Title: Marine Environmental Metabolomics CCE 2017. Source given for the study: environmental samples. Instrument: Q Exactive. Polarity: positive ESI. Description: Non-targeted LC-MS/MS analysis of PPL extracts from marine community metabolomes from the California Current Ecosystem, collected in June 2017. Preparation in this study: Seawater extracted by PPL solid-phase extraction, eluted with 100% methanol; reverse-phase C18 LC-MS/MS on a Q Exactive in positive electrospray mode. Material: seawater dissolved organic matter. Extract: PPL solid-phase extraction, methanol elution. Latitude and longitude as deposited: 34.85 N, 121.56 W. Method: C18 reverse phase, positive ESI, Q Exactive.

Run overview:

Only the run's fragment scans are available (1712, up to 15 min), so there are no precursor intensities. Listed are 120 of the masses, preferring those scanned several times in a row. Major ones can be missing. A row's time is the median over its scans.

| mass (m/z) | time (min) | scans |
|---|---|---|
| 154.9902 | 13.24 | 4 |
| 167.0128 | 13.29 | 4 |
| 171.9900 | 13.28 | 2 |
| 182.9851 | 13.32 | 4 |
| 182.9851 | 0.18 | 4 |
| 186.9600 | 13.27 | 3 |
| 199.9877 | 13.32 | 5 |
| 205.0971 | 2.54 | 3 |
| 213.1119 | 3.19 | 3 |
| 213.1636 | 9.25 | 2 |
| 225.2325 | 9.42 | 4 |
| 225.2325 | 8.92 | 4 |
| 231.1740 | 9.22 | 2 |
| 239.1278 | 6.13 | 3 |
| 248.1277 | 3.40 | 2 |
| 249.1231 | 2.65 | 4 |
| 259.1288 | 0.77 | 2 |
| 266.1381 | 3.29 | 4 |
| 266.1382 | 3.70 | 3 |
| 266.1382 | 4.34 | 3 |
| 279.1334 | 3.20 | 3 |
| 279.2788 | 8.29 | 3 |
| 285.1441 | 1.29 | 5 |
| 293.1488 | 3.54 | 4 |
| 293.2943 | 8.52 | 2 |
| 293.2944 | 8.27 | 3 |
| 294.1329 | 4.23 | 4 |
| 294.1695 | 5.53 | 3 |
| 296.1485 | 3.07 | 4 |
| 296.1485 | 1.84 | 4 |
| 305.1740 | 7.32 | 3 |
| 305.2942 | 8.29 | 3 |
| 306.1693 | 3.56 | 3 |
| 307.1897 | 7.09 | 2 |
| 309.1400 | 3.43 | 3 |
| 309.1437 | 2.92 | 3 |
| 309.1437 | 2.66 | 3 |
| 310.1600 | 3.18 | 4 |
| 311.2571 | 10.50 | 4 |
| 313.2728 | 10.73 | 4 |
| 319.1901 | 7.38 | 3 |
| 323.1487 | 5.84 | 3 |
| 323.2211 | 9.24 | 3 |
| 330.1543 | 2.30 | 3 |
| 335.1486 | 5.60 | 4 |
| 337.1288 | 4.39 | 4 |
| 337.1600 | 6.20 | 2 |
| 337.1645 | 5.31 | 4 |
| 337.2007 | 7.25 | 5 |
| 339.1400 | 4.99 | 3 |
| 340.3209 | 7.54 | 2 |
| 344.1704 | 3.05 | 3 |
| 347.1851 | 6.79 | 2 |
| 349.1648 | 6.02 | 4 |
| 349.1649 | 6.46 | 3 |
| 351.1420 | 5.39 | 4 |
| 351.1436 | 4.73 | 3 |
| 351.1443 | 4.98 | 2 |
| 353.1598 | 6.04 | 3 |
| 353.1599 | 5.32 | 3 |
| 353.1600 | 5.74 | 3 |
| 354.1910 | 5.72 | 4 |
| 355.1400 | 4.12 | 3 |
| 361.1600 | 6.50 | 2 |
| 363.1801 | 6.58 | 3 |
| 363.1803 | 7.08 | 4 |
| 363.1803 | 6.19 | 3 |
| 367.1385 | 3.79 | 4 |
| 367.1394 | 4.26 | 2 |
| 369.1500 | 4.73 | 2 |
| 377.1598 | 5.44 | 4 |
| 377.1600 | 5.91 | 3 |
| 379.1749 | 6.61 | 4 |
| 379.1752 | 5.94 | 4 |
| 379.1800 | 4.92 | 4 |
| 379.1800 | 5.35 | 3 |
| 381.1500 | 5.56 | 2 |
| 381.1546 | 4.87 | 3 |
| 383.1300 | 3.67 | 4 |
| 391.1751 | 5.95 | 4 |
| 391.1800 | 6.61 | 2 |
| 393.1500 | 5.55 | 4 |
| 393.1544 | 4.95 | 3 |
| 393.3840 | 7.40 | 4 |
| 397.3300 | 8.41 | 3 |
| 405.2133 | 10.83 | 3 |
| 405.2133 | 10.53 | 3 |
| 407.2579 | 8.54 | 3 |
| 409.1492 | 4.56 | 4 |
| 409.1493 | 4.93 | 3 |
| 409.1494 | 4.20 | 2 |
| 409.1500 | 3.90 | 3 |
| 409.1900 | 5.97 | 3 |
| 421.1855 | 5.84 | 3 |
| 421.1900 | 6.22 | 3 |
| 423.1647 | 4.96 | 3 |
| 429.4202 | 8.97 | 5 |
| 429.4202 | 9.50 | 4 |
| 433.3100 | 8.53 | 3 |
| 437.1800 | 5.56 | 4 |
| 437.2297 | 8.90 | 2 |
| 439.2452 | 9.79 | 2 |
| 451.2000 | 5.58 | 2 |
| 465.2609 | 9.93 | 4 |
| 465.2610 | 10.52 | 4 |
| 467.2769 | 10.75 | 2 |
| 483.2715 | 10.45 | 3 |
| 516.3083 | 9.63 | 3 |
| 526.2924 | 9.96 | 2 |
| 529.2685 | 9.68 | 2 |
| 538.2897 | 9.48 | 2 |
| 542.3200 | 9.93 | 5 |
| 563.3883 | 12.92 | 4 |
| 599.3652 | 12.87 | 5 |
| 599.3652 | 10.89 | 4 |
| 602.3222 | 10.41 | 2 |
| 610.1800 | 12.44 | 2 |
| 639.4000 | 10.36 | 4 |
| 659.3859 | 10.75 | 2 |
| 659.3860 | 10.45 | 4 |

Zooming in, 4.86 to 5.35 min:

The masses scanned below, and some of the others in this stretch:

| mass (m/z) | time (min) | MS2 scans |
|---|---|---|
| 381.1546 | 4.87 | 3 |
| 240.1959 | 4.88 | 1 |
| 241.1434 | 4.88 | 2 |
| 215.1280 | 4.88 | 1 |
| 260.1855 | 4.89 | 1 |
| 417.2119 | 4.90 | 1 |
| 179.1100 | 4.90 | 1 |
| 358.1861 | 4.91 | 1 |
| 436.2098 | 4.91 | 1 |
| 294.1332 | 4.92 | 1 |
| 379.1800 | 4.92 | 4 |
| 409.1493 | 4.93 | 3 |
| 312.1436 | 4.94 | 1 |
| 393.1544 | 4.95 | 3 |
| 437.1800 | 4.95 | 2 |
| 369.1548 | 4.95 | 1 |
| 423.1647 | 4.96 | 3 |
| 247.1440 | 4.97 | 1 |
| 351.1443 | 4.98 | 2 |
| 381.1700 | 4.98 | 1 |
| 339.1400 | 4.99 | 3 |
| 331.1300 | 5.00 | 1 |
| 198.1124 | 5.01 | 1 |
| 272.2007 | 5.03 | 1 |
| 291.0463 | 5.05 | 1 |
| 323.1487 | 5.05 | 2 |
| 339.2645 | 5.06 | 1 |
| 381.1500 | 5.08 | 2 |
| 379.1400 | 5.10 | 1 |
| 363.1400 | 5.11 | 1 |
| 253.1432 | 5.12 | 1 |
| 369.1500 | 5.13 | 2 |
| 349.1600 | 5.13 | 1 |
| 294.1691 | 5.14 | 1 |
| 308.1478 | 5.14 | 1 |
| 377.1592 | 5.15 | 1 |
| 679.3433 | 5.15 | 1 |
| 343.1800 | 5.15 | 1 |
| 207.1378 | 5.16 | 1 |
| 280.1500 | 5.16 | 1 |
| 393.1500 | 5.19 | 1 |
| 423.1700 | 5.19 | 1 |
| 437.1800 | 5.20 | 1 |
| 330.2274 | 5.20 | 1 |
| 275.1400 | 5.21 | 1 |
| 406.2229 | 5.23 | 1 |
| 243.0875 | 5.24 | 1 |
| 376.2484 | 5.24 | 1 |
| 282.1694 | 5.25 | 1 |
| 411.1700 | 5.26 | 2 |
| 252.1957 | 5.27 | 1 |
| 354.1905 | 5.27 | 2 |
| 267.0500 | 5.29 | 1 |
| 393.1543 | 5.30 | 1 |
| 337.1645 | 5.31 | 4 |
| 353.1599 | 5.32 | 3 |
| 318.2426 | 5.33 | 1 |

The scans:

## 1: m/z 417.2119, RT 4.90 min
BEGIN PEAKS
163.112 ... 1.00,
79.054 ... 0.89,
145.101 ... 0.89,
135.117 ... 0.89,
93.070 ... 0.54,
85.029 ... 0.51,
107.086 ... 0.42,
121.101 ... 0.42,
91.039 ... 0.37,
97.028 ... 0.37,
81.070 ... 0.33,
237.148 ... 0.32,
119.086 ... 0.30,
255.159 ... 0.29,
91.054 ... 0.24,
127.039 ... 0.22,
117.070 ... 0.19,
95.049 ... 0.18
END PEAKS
Best ion formula, uncertain: C20H33O9+.
Fragment ions:
  255.159 = C14H23O4+
  237.148 = C14H21O3+
  163.112 = C11H15O+
  135.117 = C10H15+
  127.039 = C6H7O3+
  121.101 = C9H13+
  119.086 = C9H11+
  117.070 = C9H9+
  107.086 = C8H11+
  97.028 = C5H5O2+
  95.049 = C6H7O+
  93.070 = C7H9+
  91.054 = C7H7+
  91.039 = C3H7O3+
  85.029 = C4H5O2+
  81.070 = C6H9+
  79.054 = C6H7+

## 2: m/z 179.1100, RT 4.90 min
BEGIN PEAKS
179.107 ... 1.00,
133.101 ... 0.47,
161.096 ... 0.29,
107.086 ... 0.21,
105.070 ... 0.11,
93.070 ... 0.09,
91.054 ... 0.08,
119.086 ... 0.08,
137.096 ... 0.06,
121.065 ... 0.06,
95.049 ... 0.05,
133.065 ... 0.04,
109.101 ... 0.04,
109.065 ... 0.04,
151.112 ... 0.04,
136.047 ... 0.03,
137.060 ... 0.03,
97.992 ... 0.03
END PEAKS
No formula scored well. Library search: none.

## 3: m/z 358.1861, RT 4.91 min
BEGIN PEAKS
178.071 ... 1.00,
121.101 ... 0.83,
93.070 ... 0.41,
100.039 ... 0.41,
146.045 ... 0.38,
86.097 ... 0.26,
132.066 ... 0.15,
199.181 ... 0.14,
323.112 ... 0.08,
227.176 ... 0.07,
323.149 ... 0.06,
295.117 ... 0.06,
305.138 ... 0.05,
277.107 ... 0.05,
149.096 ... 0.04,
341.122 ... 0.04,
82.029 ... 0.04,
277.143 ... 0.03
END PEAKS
Composition C17H28NO7+; not identified further.
Fragment ions:
  323.149 = C17H23O6+
  305.138 = C17H21O5+
  295.117 = C15H19O6+
  277.107 = C15H17O5+
  178.071 = C6H12NO5+
  149.096 = C10H13O+
  146.045 = C5H8NO4+
  132.066 = C5H10NO3+
  121.101 = C9H13+
  100.039 = C4H6NO2+
  93.070 = C7H9+
  86.097 = C5H12N+

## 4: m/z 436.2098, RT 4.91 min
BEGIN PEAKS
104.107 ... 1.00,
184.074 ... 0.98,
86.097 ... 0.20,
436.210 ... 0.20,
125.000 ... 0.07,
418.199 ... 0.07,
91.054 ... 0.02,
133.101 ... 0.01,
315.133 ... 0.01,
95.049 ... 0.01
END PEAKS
Best ion formula, uncertain: C19H35NO8P+.
Fragment ions:
  436.210 = C19H35NO8P+ (precursor)
  418.199 = C19H33NO7P+
  184.074 = C5H15NO4P+
  125.000 = C2H6O4P+
  104.107 = C5H14NO+
  86.097 = C5H12N+

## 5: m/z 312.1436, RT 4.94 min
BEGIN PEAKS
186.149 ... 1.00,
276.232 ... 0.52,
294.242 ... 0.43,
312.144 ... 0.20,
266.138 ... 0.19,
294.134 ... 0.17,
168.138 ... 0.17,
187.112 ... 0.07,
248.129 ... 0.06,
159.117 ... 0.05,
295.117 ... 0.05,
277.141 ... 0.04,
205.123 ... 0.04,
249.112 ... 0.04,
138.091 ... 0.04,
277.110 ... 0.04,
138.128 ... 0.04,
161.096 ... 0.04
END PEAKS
Best ion formula, uncertain: C15H22NO6+. A better scan would help confirm this.

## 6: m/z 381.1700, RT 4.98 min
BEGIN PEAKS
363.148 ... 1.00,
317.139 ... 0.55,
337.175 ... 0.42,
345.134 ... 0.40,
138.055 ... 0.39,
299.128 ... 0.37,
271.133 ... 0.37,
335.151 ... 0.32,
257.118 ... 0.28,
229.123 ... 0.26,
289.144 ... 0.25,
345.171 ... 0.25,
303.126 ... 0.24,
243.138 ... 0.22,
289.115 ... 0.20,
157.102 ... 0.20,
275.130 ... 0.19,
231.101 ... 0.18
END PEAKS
Probably not a sample metabolite as such: calcium adduct ion, CaC17H29N2O5+.

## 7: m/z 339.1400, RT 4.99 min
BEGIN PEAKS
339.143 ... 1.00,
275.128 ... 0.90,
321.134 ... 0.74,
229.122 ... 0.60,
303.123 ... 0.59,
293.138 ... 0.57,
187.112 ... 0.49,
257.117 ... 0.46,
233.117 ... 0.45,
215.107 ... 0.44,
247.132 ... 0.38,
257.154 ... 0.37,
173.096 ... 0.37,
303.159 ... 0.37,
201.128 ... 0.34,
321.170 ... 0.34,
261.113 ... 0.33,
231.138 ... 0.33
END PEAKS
Probably not a sample metabolite as such: calcium adduct ion, CaC17H28O2Cl+.

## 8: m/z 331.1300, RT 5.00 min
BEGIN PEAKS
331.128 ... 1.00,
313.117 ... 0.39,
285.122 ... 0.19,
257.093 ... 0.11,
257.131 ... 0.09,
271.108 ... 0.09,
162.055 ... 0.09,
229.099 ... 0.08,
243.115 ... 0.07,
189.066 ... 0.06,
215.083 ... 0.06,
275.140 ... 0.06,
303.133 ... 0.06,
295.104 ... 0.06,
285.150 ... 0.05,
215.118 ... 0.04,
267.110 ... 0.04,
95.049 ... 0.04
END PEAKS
Neutral losses: C2H4O2 to 271.108. Fragments with one fitting formula: 95.049 C6H7O+. No formula scored well. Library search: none.

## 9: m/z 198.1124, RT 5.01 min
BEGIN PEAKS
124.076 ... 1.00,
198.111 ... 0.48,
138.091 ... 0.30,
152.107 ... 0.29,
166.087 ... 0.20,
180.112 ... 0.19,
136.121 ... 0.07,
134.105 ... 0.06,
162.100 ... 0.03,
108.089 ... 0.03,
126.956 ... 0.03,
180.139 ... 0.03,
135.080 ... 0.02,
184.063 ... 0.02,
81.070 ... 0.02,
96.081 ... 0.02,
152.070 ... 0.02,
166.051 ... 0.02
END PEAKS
Composition C10H16NO3+; not identified further.
Fragment ions:
  198.111 = C10H16NO3+ (precursor)
  166.087 = C9H12NO2+
  152.107 = C9H14NO+
  138.091 = C8H12NO+
  124.076 = C7H10NO+

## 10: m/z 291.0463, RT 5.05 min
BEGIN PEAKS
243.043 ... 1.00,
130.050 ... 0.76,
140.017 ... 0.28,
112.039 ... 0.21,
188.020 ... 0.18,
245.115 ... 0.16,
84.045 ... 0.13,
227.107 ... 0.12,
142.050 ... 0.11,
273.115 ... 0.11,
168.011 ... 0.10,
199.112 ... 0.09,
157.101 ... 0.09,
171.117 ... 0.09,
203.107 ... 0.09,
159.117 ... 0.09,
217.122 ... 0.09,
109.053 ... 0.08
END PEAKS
Neutral losses: CH4S to 243.043. Fragments with one fitting formula: 130.050 C5H8NO3+, 84.045 C4H6NO+. Candidate ion formulas, none certain: C10H15N2O4S2+, score 0.35. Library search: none.

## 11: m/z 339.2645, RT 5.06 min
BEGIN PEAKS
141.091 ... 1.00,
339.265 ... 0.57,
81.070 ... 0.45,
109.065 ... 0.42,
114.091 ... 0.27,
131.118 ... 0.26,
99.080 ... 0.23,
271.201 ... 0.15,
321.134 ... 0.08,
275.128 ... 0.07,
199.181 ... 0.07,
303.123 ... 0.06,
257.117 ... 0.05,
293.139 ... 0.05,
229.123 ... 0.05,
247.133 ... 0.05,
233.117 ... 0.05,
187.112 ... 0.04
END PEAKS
Best ion formula, uncertain: C19H35N2O3+.
Fragment ions:
  339.265 = C19H35N2O3+ (precursor)
  271.201 = C14H27N2O3+
  199.181 = C11H23N2O+
  141.091 = C8H13O2+
  131.118 = C6H15N2O+
  114.091 = C6H12NO+
  109.065 = C7H9O+
  99.080 = C6H11O+
  81.070 = C6H9+

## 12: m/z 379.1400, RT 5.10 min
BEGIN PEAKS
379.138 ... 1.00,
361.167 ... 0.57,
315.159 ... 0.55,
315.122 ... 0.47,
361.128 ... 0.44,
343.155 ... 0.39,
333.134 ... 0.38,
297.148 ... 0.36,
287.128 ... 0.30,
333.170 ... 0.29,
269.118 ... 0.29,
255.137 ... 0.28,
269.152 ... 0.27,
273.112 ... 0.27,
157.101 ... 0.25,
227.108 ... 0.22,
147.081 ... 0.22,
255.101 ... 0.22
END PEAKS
Composition C19H23O8+; not identified further.
Fragment ions:
  379.138 = C19H23O8+ (precursor)
  361.128 = C19H21O7+
  333.134 = C18H21O6+
  315.122 = C18H19O5+
  287.128 = C17H19O4+
  273.112 = C16H17O4+
  269.118 = C17H17O3+
  255.137 = C17H19O2+
  255.101 = C16H15O3+
  227.108 = C15H15O2+
  157.101 = C12H13+
  147.081 = C10H11O+

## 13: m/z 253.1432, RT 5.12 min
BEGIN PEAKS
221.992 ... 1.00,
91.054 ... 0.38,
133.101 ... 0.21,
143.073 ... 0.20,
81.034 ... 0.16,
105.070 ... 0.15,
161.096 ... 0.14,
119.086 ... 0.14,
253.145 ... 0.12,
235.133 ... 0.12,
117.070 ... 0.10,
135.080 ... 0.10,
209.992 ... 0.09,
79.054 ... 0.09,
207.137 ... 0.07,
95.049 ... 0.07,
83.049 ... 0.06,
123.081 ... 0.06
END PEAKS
C14H21O4+; most likely C14H20O4 as [M+H]+. No structure assigned.
Fragment ions:
  253.145 = C14H21O4+ (precursor)
  235.133 = C14H19O3+
  207.137 = C13H19O2+
  161.096 = C11H13O+
  135.080 = C9H11O+
  123.081 = C8H11O+
  119.086 = C9H11+
  117.070 = C9H9+
  105.070 = C8H9+
  95.049 = C6H7O+
  91.054 = C7H7+
  83.049 = C5H7O+
  81.034 = C5H5O+
  79.054 = C6H7+

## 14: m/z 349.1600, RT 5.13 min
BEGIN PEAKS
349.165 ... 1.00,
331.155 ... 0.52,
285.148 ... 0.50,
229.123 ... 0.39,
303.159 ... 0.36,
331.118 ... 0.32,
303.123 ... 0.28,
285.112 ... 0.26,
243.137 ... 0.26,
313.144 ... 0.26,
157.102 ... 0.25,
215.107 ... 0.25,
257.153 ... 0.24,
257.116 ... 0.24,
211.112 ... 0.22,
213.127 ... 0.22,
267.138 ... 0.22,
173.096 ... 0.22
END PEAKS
Fragments with one fitting formula: 157.102 C12H13+. No formula scored well. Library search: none.

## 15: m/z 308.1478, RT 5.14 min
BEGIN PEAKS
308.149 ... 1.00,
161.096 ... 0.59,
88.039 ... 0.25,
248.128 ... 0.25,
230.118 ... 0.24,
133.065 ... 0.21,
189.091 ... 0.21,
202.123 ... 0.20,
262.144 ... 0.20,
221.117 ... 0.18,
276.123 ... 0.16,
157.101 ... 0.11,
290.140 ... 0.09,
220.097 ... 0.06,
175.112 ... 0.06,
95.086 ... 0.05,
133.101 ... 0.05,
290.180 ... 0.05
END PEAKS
Composition C16H22NO5+; not identified further.
Fragment ions:
  308.149 = C16H22NO5+ (precursor)
  276.123 = C15H18NO4+
  262.144 = C15H20NO3+
  248.128 = C14H18NO3+
  230.118 = C14H16NO2+
  221.117 = C13H17O3+
  220.097 = C12H14NO3+
  202.123 = C13H16NO+
  189.091 = C12H13O2+
  175.112 = C12H15O+
  161.096 = C11H13O+
  157.101 = C12H13+
  133.065 = C9H9O+
  95.086 = C7H11+
  88.039 = C3H6NO2+

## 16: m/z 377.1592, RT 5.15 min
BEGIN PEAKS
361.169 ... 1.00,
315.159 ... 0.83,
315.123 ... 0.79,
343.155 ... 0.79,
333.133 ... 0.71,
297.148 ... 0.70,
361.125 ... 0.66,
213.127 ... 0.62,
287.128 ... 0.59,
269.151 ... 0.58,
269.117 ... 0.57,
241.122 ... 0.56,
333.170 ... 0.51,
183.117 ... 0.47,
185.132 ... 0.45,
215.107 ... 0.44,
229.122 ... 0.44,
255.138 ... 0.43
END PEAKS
Composition C20H25O7+; not identified further.
Fragment ions:
  333.170 = C19H25O5+
  333.133 = C18H21O6+
  315.159 = C19H23O4+
  315.123 = C18H19O5+
  297.148 = C19H21O3+
  287.128 = C17H19O4+
  269.117 = C17H17O3+
  255.138 = C17H19O2+
  241.122 = C16H17O2+
  229.122 = C15H17O2+
  215.107 = C14H15O2+
  213.127 = C15H17O+
  185.132 = C14H17+
  183.117 = C14H15+

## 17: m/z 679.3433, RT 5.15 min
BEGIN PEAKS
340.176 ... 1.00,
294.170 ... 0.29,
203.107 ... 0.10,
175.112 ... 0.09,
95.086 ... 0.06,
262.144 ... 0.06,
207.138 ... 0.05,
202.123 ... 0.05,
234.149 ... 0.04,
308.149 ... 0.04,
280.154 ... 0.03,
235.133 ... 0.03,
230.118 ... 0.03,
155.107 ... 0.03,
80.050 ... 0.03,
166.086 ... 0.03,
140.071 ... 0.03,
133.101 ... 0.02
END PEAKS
C34H51N2O12+; most likely C17H25NO6 as [2M+H]+. No structure assigned. Another ion of the same compound would help confirm this.
Fragment ions:
  340.176 = C17H26NO6+
  308.149 = C16H22NO5+
  294.170 = C16H24NO4+
  262.144 = C15H20NO3+
  234.149 = C14H20NO2+
  207.138 = C13H19O2+
  203.107 = C13H15O2+
  202.123 = C13H16NO+
  175.112 = C12H15O+
  95.086 = C7H11+

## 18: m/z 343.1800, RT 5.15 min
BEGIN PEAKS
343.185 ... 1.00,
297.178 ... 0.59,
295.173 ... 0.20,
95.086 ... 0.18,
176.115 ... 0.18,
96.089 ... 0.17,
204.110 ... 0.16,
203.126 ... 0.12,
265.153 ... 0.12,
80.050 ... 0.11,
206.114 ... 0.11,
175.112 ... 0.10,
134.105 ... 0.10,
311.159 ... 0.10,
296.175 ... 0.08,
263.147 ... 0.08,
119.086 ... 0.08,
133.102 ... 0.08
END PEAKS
Fragments with one fitting formula: 119.086 C9H11+, 95.086 C7H11+, 80.050 C5H6N+. No formula scored well. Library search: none.

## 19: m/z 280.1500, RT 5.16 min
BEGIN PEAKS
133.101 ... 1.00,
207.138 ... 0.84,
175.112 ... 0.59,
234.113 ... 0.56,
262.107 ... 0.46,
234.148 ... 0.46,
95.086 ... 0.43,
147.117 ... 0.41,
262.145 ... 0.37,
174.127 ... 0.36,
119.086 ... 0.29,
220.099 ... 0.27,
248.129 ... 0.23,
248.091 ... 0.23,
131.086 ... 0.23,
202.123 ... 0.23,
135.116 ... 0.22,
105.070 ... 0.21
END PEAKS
Fragments with one fitting formula: 135.116 C10H15+, 95.086 C7H11+. No formula scored well. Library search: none.

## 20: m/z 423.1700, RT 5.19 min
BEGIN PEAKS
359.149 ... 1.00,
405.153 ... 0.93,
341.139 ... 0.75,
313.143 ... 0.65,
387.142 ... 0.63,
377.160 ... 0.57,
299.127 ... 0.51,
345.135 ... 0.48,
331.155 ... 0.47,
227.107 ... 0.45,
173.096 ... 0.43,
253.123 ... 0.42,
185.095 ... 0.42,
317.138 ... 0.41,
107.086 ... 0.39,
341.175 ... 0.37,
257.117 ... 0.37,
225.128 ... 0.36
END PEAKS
Reads as metal adduct ion.

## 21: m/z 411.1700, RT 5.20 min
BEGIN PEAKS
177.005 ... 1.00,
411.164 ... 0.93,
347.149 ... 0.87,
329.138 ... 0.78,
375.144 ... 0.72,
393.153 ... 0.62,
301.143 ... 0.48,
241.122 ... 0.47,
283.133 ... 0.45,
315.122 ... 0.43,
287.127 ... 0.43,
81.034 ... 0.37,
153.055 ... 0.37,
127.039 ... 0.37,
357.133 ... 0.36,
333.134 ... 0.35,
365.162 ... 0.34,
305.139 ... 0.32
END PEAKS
Probably not a sample metabolite as such: calcium adduct ion, CaC14H33N3O6S+.

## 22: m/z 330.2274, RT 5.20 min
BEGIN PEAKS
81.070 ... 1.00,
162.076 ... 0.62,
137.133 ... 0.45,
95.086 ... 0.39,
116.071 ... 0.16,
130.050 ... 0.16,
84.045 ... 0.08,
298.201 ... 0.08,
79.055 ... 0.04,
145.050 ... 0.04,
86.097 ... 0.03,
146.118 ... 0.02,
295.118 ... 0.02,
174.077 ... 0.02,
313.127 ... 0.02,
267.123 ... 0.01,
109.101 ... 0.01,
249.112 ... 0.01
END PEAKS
C17H32NO5+; most likely C17H31NO5 as [M+H]+. No structure assigned.
Fragment ions:
  298.201 = C16H28NO4+
  162.076 = C6H12NO4+
  137.133 = C10H17+
  130.050 = C5H8NO3+
  116.071 = C5H10NO2+
  95.086 = C7H11+
  84.045 = C4H6NO+
  81.070 = C6H9+
  79.055 = C6H7+

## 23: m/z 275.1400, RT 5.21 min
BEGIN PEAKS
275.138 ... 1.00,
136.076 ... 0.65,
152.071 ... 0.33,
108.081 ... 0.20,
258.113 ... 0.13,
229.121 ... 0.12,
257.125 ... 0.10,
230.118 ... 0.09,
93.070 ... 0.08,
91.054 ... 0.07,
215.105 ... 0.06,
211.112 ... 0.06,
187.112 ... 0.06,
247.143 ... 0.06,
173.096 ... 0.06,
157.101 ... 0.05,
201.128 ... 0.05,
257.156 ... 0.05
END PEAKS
C15H19N2O3+; most likely C15H18N2O3 as [M+H]+. No structure assigned.
Fragment ions:
  275.138 = C15H19N2O3+ (precursor)
  258.113 = C15H16NO3+
  247.143 = C14H19N2O2+
  230.118 = C14H16NO2+
  201.128 = C14H17O+
  187.112 = C13H15O+
  173.096 = C12H13O+
  157.101 = C12H13+
  152.071 = C8H10NO2+
  136.076 = C8H10NO+
  108.081 = C7H10N+
  93.070 = C7H9+
  91.054 = C7H7+

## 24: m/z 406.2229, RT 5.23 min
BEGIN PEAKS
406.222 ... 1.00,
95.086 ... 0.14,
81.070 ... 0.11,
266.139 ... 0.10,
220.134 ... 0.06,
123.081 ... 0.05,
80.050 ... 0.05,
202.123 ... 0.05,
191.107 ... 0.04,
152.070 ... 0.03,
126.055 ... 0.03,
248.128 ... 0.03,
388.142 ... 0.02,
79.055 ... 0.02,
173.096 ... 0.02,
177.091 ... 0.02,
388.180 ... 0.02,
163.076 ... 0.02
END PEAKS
Candidate ion formulas, none certain: C22H32NO6+, score 0.50. Under C22H32NO6+: fragment formulas: 266.139 C14H20NO4+, 248.128 C14H18NO3+, 220.134 C13H18NO2+, 202.123 C13H16NO+, 191.107 C12H15O2+, 177.091 C11H13O2+, 173.096 C12H13O+, 163.076 C10H11O2+, 152.070 C8H10NO2+, 123.081 C8H11O+, 95.086 C7H11+, 81.070 C6H9+, 79.055 C6H7+. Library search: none.

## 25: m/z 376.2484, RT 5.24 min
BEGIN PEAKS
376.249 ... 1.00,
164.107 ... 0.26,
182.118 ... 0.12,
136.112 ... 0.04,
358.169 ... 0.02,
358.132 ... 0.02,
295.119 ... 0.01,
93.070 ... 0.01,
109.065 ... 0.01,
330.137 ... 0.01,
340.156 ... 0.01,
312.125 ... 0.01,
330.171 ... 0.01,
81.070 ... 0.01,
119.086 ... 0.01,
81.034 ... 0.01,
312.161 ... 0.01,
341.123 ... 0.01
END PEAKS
Composition C22H34NO4+; not identified further.
Fragment ions:
  376.249 = C22H34NO4+ (precursor)
  182.118 = C10H16NO2+
  164.107 = C10H14NO+
  136.112 = C9H14N+
  109.065 = C7H9O+
  93.070 = C7H9+

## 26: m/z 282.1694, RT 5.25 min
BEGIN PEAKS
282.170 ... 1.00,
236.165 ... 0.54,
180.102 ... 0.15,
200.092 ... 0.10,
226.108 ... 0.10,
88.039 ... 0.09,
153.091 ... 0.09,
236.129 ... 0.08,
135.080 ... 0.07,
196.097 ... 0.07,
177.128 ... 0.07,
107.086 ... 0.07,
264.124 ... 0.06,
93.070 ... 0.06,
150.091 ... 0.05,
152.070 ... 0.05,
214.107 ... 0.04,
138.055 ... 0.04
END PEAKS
[M+H]+ of Dainic Acid A (C15H23NO4); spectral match. CC(C)=CCC=C(C)C1CNC(C(=O)O)C1CC(=O)O.
Fragment ions:
  282.170 = C15H24NO4+ (precursor)
  236.165 = C14H22NO2+
  226.108 = C11H16NO4+ from *CC=C(C)C1CNC(C(=O)O)C1CC(=O)O
  214.107 = C10H16NO4+ from *C=C(C)C1CNC(C(=O)O)C1CC(=O)O
  200.092 = C9H14NO4+
  196.097 = C10H14NO3+
  180.102 = C10H14NO2+
  177.128 = C12H17O+
  153.091 = C9H13O2+
  152.070 = C8H10NO2+
  150.091 = C9H12NO+
  138.055 = C7H8NO2+
  135.080 = C9H11O+
  107.086 = C8H11+
  93.070 = C7H9+
  88.039 = C3H6NO2+

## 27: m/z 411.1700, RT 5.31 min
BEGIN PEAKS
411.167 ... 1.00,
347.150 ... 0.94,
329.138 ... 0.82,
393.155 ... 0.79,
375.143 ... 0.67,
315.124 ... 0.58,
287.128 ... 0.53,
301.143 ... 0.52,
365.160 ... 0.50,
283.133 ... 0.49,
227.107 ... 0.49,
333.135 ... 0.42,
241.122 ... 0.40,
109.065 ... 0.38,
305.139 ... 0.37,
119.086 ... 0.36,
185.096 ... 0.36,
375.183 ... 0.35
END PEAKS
Probably not a sample metabolite as such: calcium adduct ion, CaC16H34NO6Cl+. A better scan would help confirm this.

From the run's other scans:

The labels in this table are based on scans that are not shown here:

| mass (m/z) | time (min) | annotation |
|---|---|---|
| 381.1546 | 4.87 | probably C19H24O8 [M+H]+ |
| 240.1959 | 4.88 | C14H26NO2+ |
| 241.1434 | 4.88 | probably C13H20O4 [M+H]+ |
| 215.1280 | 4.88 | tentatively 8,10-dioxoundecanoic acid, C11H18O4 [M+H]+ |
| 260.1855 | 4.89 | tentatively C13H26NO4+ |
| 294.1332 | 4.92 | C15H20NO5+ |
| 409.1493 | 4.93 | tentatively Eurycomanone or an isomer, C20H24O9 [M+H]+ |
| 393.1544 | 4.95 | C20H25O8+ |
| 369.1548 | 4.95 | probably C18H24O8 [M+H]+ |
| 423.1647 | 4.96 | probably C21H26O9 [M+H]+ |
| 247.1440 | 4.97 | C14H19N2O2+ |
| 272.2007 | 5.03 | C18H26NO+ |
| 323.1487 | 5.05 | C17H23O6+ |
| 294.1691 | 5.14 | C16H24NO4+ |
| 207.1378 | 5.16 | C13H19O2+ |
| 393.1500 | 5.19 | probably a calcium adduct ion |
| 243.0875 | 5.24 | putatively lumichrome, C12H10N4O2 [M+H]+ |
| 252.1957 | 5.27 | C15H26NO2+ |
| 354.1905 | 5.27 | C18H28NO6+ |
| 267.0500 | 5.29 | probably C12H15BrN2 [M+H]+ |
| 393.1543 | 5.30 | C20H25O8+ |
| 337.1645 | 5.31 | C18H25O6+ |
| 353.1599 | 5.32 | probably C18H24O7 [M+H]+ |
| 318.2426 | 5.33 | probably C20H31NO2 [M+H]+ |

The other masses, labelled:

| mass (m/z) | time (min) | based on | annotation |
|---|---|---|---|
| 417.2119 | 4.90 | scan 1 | tentatively C20H33O9+ |
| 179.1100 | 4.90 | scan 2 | unknown |
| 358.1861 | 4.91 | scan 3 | C17H28NO7+ |
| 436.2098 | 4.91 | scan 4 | tentatively C19H35NO8P+ |
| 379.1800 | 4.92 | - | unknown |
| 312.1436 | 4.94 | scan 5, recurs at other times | tentatively C15H22NO6+ (perhaps background, or a peak's tail) |
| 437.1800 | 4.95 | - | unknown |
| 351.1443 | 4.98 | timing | probably [M+H-H2O]+ of the molecule that gives 369.1548 (C18H24O8) |
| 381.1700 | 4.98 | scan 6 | probably a calcium adduct ion |
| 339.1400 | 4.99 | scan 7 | probably a calcium adduct ion |
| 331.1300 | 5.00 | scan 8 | unknown |
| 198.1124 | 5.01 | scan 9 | C10H16NO3+ |
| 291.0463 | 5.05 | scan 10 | unknown |
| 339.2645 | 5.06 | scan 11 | tentatively C19H35N2O3+ |
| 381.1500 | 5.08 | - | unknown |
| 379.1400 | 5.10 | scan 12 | C19H23O8+ |
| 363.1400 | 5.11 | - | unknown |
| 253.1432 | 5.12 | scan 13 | probably C14H20O4 [M+H]+ |
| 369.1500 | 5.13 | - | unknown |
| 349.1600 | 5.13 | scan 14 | unknown |
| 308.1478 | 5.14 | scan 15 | C16H22NO5+ |
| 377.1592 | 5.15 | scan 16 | C20H25O7+ |
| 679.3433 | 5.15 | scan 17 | probably C17H25NO6 [2M+H]+ |
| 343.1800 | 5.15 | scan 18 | unknown |
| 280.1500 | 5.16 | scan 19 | unknown |
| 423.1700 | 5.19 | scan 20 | probably a metal adduct ion |
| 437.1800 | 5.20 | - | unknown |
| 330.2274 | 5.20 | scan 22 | probably C17H31NO5 [M+H]+ |
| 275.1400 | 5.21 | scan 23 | probably C15H18N2O3 [M+H]+ |
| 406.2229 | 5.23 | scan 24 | unknown |
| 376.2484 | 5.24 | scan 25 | C22H34NO4+ |
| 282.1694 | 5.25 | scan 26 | putatively Dainic Acid A, C15H23NO4 [M+H]+ |
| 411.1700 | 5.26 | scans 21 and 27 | probably a calcium adduct ion |

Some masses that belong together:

- At 4.95 min, 2 masses probably come from one molecule, C18H24O8: 369.1548 [M+H]+ and 351.1443 [M+H-H2O]+.